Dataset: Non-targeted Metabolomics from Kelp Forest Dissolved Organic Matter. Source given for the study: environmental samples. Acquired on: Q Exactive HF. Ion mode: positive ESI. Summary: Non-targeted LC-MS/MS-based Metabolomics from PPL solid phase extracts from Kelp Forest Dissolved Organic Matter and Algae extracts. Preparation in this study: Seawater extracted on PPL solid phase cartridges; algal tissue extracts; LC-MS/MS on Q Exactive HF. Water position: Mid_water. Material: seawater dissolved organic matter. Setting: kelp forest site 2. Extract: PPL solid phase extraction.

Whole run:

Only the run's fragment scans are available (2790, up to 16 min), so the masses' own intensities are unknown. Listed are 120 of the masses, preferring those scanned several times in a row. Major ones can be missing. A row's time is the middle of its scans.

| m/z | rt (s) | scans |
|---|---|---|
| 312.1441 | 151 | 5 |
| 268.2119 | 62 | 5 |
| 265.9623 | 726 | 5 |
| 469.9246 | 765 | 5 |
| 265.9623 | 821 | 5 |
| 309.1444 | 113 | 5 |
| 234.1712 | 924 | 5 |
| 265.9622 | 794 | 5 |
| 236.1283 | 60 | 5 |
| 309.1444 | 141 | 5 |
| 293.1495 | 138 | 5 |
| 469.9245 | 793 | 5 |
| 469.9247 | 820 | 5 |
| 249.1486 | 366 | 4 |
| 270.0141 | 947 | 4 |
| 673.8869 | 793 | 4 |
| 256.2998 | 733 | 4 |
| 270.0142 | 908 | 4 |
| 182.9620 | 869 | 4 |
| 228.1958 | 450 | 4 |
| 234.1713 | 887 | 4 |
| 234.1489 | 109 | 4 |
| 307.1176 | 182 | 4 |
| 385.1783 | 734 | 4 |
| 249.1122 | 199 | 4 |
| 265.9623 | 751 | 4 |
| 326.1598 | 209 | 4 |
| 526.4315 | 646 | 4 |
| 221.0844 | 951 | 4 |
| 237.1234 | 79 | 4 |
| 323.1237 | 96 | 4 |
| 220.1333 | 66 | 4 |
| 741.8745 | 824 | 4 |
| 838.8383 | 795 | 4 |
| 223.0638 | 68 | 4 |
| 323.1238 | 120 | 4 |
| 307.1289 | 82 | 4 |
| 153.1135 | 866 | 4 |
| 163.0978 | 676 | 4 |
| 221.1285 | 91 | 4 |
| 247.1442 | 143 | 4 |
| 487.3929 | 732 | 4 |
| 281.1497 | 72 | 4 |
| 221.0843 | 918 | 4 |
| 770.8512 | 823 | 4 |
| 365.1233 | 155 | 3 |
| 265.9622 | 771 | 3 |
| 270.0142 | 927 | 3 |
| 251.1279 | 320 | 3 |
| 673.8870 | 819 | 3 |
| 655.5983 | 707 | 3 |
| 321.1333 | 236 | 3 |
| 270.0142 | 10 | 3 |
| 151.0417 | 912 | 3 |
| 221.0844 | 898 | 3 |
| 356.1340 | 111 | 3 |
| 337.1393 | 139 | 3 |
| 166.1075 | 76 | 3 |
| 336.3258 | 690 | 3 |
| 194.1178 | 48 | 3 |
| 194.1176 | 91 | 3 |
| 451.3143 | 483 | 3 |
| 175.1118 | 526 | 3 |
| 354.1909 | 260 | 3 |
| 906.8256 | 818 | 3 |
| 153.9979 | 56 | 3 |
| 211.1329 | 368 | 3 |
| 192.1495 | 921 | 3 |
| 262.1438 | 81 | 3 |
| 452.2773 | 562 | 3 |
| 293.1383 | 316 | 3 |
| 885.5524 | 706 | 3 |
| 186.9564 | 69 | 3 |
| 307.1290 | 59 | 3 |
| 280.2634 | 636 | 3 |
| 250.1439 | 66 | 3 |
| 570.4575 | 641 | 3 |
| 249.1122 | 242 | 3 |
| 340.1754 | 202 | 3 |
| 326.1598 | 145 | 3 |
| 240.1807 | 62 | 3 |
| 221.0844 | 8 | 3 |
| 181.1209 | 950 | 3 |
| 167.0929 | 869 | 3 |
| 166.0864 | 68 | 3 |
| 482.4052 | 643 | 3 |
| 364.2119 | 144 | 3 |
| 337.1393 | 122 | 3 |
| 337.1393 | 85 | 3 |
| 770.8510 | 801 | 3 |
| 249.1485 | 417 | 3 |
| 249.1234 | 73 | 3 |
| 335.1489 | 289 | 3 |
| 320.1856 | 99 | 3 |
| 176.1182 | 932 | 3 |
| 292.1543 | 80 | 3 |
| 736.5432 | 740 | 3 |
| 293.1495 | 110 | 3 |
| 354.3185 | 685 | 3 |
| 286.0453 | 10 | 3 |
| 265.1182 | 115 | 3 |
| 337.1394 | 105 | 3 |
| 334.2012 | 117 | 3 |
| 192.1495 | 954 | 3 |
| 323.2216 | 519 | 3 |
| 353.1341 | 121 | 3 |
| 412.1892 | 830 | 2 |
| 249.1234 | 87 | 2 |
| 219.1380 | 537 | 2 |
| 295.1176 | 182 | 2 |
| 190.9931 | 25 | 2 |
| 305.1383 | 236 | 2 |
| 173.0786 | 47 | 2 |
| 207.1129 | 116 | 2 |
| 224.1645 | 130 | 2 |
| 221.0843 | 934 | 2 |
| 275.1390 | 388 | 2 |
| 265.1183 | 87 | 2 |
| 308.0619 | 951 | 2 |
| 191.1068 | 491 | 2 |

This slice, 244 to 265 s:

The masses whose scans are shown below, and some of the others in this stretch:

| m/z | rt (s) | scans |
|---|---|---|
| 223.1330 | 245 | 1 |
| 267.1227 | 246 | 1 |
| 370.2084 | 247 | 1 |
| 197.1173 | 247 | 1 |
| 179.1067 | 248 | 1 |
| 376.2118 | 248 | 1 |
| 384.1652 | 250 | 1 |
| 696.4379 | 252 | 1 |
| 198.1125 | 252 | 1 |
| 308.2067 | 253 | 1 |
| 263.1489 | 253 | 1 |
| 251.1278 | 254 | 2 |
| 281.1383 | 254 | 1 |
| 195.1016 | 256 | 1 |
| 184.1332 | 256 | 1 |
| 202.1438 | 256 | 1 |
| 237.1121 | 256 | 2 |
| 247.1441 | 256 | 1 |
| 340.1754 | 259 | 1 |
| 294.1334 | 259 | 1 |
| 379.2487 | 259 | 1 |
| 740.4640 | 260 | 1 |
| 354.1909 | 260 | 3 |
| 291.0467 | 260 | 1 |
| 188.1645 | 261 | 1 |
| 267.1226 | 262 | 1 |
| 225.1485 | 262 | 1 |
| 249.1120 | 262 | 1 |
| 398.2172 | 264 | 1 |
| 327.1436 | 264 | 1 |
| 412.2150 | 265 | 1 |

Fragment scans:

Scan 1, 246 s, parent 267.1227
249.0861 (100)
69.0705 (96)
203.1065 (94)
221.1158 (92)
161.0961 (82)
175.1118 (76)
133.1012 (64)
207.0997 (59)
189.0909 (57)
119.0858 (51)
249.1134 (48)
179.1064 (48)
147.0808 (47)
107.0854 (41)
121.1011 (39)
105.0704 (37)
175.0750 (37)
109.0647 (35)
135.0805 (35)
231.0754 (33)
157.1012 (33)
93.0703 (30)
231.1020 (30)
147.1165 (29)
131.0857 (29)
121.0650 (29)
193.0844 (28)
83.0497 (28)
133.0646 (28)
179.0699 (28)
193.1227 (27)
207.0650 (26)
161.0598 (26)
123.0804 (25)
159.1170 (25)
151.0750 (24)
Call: Precursor loses H2O to 249.1134, CH2O2 + H2O to 203.1065, C5H8O4 to 135.0805, C6H10O5 to 105.0704. Likely formula C14H18O5 ([M+H]+, ion C14H19O5+). (p = 0.88).
Ranked candidates for C14H18O5 [M+H]+:
- CC1C(=O)OC2C(=O)C3(CCC(=O)O3)C(C)CCC12 0.18
- none of these 0.82

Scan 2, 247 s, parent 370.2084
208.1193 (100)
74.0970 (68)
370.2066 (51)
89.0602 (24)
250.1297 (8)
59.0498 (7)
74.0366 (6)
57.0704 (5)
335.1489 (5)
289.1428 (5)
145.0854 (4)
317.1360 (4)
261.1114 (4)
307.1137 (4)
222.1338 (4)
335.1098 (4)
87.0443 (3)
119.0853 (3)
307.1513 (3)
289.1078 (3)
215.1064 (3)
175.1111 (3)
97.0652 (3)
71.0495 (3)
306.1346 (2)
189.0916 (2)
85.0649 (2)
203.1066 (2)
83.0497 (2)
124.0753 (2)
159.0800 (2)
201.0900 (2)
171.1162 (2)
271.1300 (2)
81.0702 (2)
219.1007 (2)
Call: Fragments with one fitting formula: 89.0602 C4H9O2+, 74.0970 C4H12N+.

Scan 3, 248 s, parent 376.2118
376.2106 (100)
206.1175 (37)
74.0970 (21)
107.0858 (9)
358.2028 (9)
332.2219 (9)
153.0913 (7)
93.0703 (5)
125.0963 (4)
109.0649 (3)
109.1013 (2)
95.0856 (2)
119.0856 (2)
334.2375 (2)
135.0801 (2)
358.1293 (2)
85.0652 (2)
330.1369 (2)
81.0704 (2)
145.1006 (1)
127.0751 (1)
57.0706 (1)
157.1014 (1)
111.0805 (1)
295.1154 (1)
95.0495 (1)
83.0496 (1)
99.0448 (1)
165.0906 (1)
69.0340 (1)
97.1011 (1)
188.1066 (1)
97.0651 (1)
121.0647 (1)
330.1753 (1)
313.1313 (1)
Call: Precursor loses H2O to 358.2028, CO2 to 332.2219. Fragments with one fitting formula: 125.0963 C8H13O+, 109.0649 C7H9O+, 107.0858 C8H11+, 93.0703 C7H9+, 74.0970 C4H12N+.

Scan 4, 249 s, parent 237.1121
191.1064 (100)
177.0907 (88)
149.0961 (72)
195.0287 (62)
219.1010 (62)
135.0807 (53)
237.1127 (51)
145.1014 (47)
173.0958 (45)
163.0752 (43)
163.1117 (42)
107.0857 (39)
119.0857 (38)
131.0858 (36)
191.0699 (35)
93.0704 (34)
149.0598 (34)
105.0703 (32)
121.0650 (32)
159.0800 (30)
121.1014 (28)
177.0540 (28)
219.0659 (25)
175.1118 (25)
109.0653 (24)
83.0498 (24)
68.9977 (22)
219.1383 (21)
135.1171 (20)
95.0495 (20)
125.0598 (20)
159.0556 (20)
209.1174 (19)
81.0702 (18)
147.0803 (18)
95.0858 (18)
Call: Precursor loses CH2O2 to 191.1064, C2H4O2 to 177.0907, CH2O2 + H2O to 173.0958, C2H2O3 to 163.1117. Fragment formulas: 191.1064 C12H15O2+, 177.0907 C11H13O2+, 173.0958 C12H13O+, 149.0961 C10H13O+, 145.1014 C11H13+, 135.0807 C9H11O+. Likely formula C13H16O4 ([M+H]+, ion C13H17O4+). (p = 0.85)

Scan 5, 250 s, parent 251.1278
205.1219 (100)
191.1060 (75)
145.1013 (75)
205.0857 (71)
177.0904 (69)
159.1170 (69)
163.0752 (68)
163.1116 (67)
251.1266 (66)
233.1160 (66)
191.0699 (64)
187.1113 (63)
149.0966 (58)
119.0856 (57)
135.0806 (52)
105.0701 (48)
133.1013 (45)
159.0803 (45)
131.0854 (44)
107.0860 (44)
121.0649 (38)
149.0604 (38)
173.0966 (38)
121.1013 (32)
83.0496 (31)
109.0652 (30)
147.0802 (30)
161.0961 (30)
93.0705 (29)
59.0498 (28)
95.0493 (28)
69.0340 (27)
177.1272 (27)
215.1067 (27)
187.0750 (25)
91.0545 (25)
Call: Precursor loses CH2O2 to 205.1219, C2H6O to 205.0857, C2H4O2 to 191.1060, CH2O2 + H2O to 187.1113. Fragments with one fitting formula: 159.1170 C12H15+, 149.0966 C10H13O+, 145.1013 C11H13+, 135.0806 C9H11O+, 119.0856 C9H11+.

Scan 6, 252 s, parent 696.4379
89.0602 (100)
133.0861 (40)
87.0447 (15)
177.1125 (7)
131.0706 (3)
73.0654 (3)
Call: Fragment formulas: 133.0861 C6H13O3+, 89.0602 C4H9O2+, 87.0447 C4H7O2+. Likely HO-PEG15-OH, OCCOCCOCCOCCOCCOCCOCCOCCOCCOCCOCCOCCOCCOCCOCCO (C30H62O16, [M+NH4]+). (p = 0.89).
Ranked candidates for C30H62O16 [M+NH4]+:
- HO-PEG15-OH, OCCOCCOCCOCCOCCOCCOCCOCCOCCOCCOCCOCCOCCOCCOCCO 0.89
- none of these 0.11

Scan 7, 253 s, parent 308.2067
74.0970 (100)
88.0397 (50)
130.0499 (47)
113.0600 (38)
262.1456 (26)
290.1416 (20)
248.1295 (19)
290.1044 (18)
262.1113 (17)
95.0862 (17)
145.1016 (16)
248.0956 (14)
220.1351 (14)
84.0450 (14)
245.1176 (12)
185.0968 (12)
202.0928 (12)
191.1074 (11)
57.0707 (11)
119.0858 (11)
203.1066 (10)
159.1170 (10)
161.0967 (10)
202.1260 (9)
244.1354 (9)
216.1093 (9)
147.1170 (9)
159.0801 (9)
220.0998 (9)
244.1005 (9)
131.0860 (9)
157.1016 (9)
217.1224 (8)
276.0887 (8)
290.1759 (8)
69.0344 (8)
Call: Best ion formula, uncertain: C14H30NO6+. This scan alone may not settle the call. (p = 0.69)

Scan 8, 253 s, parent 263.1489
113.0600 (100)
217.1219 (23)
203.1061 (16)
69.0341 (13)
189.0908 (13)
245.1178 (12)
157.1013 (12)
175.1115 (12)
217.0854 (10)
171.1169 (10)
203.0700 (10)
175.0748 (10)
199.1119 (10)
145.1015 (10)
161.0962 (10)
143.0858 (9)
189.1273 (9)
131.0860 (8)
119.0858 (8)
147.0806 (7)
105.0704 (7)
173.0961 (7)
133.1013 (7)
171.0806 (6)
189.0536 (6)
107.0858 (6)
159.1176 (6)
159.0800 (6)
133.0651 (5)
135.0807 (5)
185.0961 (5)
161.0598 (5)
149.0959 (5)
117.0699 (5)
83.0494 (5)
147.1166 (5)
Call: Likely formula C12H22O6 ([M+H]+, ion C12H23O6+).

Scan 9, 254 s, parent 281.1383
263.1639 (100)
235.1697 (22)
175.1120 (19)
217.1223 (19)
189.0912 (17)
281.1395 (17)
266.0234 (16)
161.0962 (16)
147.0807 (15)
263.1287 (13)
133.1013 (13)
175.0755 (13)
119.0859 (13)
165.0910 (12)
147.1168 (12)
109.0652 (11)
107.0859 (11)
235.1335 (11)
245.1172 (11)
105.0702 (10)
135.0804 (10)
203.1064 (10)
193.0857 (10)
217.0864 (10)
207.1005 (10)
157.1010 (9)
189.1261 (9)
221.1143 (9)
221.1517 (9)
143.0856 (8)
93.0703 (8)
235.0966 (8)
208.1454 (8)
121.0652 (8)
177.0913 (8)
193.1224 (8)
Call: Precursor loses H2O to 263.1287, CH2O2 to 235.1335, CH2O2 + H2O to 217.1223, C6H10O5 to 119.0859. Likely formula C15H20O5 ([M+H]+, ion C15H21O5+). (p = 0.83)

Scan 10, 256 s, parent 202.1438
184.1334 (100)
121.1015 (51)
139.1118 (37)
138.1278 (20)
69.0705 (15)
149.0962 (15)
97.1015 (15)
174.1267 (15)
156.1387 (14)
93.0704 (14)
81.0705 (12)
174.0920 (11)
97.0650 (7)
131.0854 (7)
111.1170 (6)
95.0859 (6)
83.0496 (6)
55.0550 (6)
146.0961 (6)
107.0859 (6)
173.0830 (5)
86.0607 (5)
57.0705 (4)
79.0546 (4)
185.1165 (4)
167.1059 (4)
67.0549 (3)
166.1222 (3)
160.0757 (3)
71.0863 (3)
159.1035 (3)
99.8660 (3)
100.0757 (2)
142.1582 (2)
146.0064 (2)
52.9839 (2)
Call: Precursor loses H2O to 184.1334, CH2O2 to 156.1387, CH2O2 + H2O to 138.1278. [M+H]+ of C10H19NO3; best candidate, uncertain: 10-amino-10-oxodecanoic acid, NC(=O)CCCCCCCCC(=O)O. (p = 0.60).
Ranked candidates for C10H19NO3 [M+H]+:
- 10-amino-10-oxodecanoic acid, NC(=O)CCCCCCCCC(=O)O 0.60
- 8-amino-3,6-dimethyl-8-oxooctanoic acid, CC(CCC(C)CC(=O)O)CC(N)=O 0.08
- none of these 0.32

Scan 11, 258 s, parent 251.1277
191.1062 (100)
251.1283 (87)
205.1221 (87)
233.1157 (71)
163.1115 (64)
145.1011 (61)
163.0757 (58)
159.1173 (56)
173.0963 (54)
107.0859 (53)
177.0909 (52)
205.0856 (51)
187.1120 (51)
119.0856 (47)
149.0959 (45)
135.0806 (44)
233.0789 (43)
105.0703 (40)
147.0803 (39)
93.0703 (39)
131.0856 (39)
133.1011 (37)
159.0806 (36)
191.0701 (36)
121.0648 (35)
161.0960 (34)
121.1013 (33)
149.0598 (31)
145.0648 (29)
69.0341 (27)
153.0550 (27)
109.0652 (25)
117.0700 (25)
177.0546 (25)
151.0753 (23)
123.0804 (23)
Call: Precursor loses CH2O2 to 205.1221, C2H6O to 205.0856, C2H4O2 to 191.1062, CH2O2 + H2O to 187.1120. Fragment formulas: 205.1221 C13H17O2+, 163.1115 C11H15O+, 145.1011 C11H13+. Likely formula C14H18O4 ([M+H]+, ion C14H19O4+). (p = 0.92)

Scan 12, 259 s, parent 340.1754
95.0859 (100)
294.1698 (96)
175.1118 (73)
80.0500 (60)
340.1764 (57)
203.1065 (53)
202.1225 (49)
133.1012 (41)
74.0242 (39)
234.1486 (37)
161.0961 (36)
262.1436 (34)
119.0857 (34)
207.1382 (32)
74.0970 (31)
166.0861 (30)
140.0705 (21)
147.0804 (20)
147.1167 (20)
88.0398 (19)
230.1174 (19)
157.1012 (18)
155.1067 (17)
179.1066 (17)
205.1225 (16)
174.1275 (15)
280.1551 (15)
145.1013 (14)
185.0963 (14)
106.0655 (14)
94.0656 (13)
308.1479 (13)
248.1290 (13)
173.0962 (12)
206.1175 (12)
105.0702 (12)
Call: Precursor loses CH2O2 to 294.1698, C2H4O2 to 280.1551. Peaks explained: 175.1118 C12H15O+, 95.0859 C7H11+. Likely formula C17H25NO6 ([M+H]+, ion C17H26NO6+). (p = 0.81)

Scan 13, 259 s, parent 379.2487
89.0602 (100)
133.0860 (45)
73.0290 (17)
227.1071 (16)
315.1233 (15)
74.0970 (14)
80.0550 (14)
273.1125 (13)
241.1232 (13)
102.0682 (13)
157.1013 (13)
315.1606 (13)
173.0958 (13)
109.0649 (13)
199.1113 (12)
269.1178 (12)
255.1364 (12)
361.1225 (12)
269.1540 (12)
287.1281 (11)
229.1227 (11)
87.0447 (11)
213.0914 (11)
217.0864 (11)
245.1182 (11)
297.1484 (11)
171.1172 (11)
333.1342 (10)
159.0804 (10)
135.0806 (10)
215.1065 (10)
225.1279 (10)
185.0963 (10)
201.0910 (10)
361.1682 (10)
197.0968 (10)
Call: Fragments with one fitting formula: 157.1013 C12H13+, 133.0860 C6H13O3+, 89.0602 C4H9O2+, 74.0970 C4H12N+, 73.0290 C3H5O2+.

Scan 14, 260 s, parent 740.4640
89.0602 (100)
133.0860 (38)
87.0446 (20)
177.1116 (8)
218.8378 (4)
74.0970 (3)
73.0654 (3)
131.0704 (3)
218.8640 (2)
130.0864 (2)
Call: Peaks explained: 133.0860 C6H13O3+, 89.0602 C4H9O2+, 87.0446 C4H7O2+. Likely HO-PEG16-OH, OCCOCCOCCOCCOCCOCCOCCOCCOCCOCCOCCOCCOCCOCCOCCOCCO (C32H66O17, [M+NH4]+). (p = 0.83).
Ranked candidates for C32H66O17 [M+NH4]+:
- HO-PEG16-OH, OCCOCCOCCOCCOCCOCCOCCOCCOCCOCCOCCOCCOCCOCCOCCOCCO 0.83
- none of these 0.17

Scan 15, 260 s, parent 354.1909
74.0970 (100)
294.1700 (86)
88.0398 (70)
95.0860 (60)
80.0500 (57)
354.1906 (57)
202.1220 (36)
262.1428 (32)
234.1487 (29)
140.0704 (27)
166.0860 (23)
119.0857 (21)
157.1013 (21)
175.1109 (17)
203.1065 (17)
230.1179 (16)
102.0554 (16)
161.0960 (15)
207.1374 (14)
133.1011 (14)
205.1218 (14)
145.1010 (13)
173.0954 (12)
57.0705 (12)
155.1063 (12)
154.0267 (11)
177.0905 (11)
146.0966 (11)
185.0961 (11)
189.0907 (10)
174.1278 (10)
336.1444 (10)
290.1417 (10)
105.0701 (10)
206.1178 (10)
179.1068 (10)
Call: Precursor loses C2H4O2 to 294.1700, C6H12O6 to 174.1278. Likely formula C18H27NO6 ([M+H]+, ion C18H28NO6+). (p = 0.87) Likely class: Carboxylic acids and derivatives.

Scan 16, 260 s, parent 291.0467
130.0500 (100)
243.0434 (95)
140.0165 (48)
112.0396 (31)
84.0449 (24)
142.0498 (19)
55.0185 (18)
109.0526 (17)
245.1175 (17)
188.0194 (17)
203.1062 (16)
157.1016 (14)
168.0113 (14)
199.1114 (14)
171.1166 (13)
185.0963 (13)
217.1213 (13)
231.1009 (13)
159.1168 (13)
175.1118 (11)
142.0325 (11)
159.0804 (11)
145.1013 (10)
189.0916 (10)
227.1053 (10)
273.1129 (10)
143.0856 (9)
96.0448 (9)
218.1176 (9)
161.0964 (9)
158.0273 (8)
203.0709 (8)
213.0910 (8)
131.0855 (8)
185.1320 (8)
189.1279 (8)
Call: Precursor loses CH4S to 243.0434. Fragments with one fitting formula: 130.0500 C5H8NO3+, 84.0449 C4H6NO+.

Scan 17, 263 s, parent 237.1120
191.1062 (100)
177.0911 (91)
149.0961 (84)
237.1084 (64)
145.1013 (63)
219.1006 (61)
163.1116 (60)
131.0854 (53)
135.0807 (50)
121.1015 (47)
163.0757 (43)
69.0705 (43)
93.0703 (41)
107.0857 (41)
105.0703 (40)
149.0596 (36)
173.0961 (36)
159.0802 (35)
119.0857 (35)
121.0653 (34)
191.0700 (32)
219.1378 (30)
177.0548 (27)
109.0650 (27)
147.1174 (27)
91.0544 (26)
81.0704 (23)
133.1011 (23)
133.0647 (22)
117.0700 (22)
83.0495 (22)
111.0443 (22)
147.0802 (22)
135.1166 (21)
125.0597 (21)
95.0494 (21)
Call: Precursor loses CH2O2 to 191.1062, C2H4O2 to 177.0911, C2H2O3 to 163.1116, C5H8O4 to 105.0703. Fragments with one fitting formula: 149.0961 C10H13O+, 145.1013 C11H13+, 135.0807 C9H11O+, 131.0854 C10H11+, 121.1015 C9H13+.

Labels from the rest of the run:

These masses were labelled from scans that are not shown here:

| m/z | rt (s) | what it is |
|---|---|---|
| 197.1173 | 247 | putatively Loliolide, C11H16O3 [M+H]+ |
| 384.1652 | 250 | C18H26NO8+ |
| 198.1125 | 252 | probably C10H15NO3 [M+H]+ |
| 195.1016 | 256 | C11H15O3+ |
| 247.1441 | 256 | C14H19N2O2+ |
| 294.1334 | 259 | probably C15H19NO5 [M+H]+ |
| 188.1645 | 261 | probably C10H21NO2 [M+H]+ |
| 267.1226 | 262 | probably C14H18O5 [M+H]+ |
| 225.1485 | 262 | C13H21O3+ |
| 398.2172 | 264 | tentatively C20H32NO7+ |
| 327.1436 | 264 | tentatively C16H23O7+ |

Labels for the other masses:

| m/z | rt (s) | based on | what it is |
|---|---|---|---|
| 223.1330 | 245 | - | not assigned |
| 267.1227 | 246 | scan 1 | probably C14H18O5 [M+H]+ |
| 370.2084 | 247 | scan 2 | not assigned |
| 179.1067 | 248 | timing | probably [M+H-H2O]+ of the molecule that gives 197.1173 (putatively Loliolide) |
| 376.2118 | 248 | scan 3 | not assigned |
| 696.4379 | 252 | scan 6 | likely HO-PEG15-OH, C30H62O16 [M+NH4]+, usually a lab contaminant |
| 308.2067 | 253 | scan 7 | tentatively C14H30NO6+ |
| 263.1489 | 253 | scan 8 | probably C12H22O6 [M+H]+ |
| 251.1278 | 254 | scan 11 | probably C14H18O4 [M+H]+ |
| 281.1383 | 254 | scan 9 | probably C15H20O5 [M+H]+ |
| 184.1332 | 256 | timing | probably [M+H-H2O]+ of the molecule that gives 202.1438 (tentatively 10-amino-10-oxodecanoic acid) |
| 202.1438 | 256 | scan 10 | tentatively 10-amino-10-oxodecanoic acid, C10H19NO3 [M+H]+ |
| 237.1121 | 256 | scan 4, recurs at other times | probably C13H16O4 [M+H]+ (perhaps background, or a peak's tail) |
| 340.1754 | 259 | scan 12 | probably C17H25NO6 [M+H]+ |
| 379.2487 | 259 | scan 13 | not assigned |
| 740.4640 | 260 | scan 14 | likely HO-PEG16-OH, C32H66O17 [M+NH4]+, usually a lab contaminant |
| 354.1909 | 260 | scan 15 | probably C18H27NO6 [M+H]+ |
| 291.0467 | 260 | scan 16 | not assigned |
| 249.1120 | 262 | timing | probably [M+H-H2O]+ of the molecule that gives 267.1226 (C14H18O5) |
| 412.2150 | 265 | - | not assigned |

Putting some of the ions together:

- At 247 s, 2 masses probably come from one molecule, putatively Loliolide (C11H16O3): 197.1173 [M+H]+ and 179.1067 [M+H-H2O]+.
- At 256 s, 2 masses probably come from one molecule, tentatively 10-amino-10-oxodecanoic acid (C10H19NO3): 202.1438 [M+H]+ and 184.1332 [M+H-H2O]+.
- At 262 s, 2 masses probably come from one molecule, C14H18O5: 267.1226 [M+H]+ and 249.1120 [M+H-H2O]+.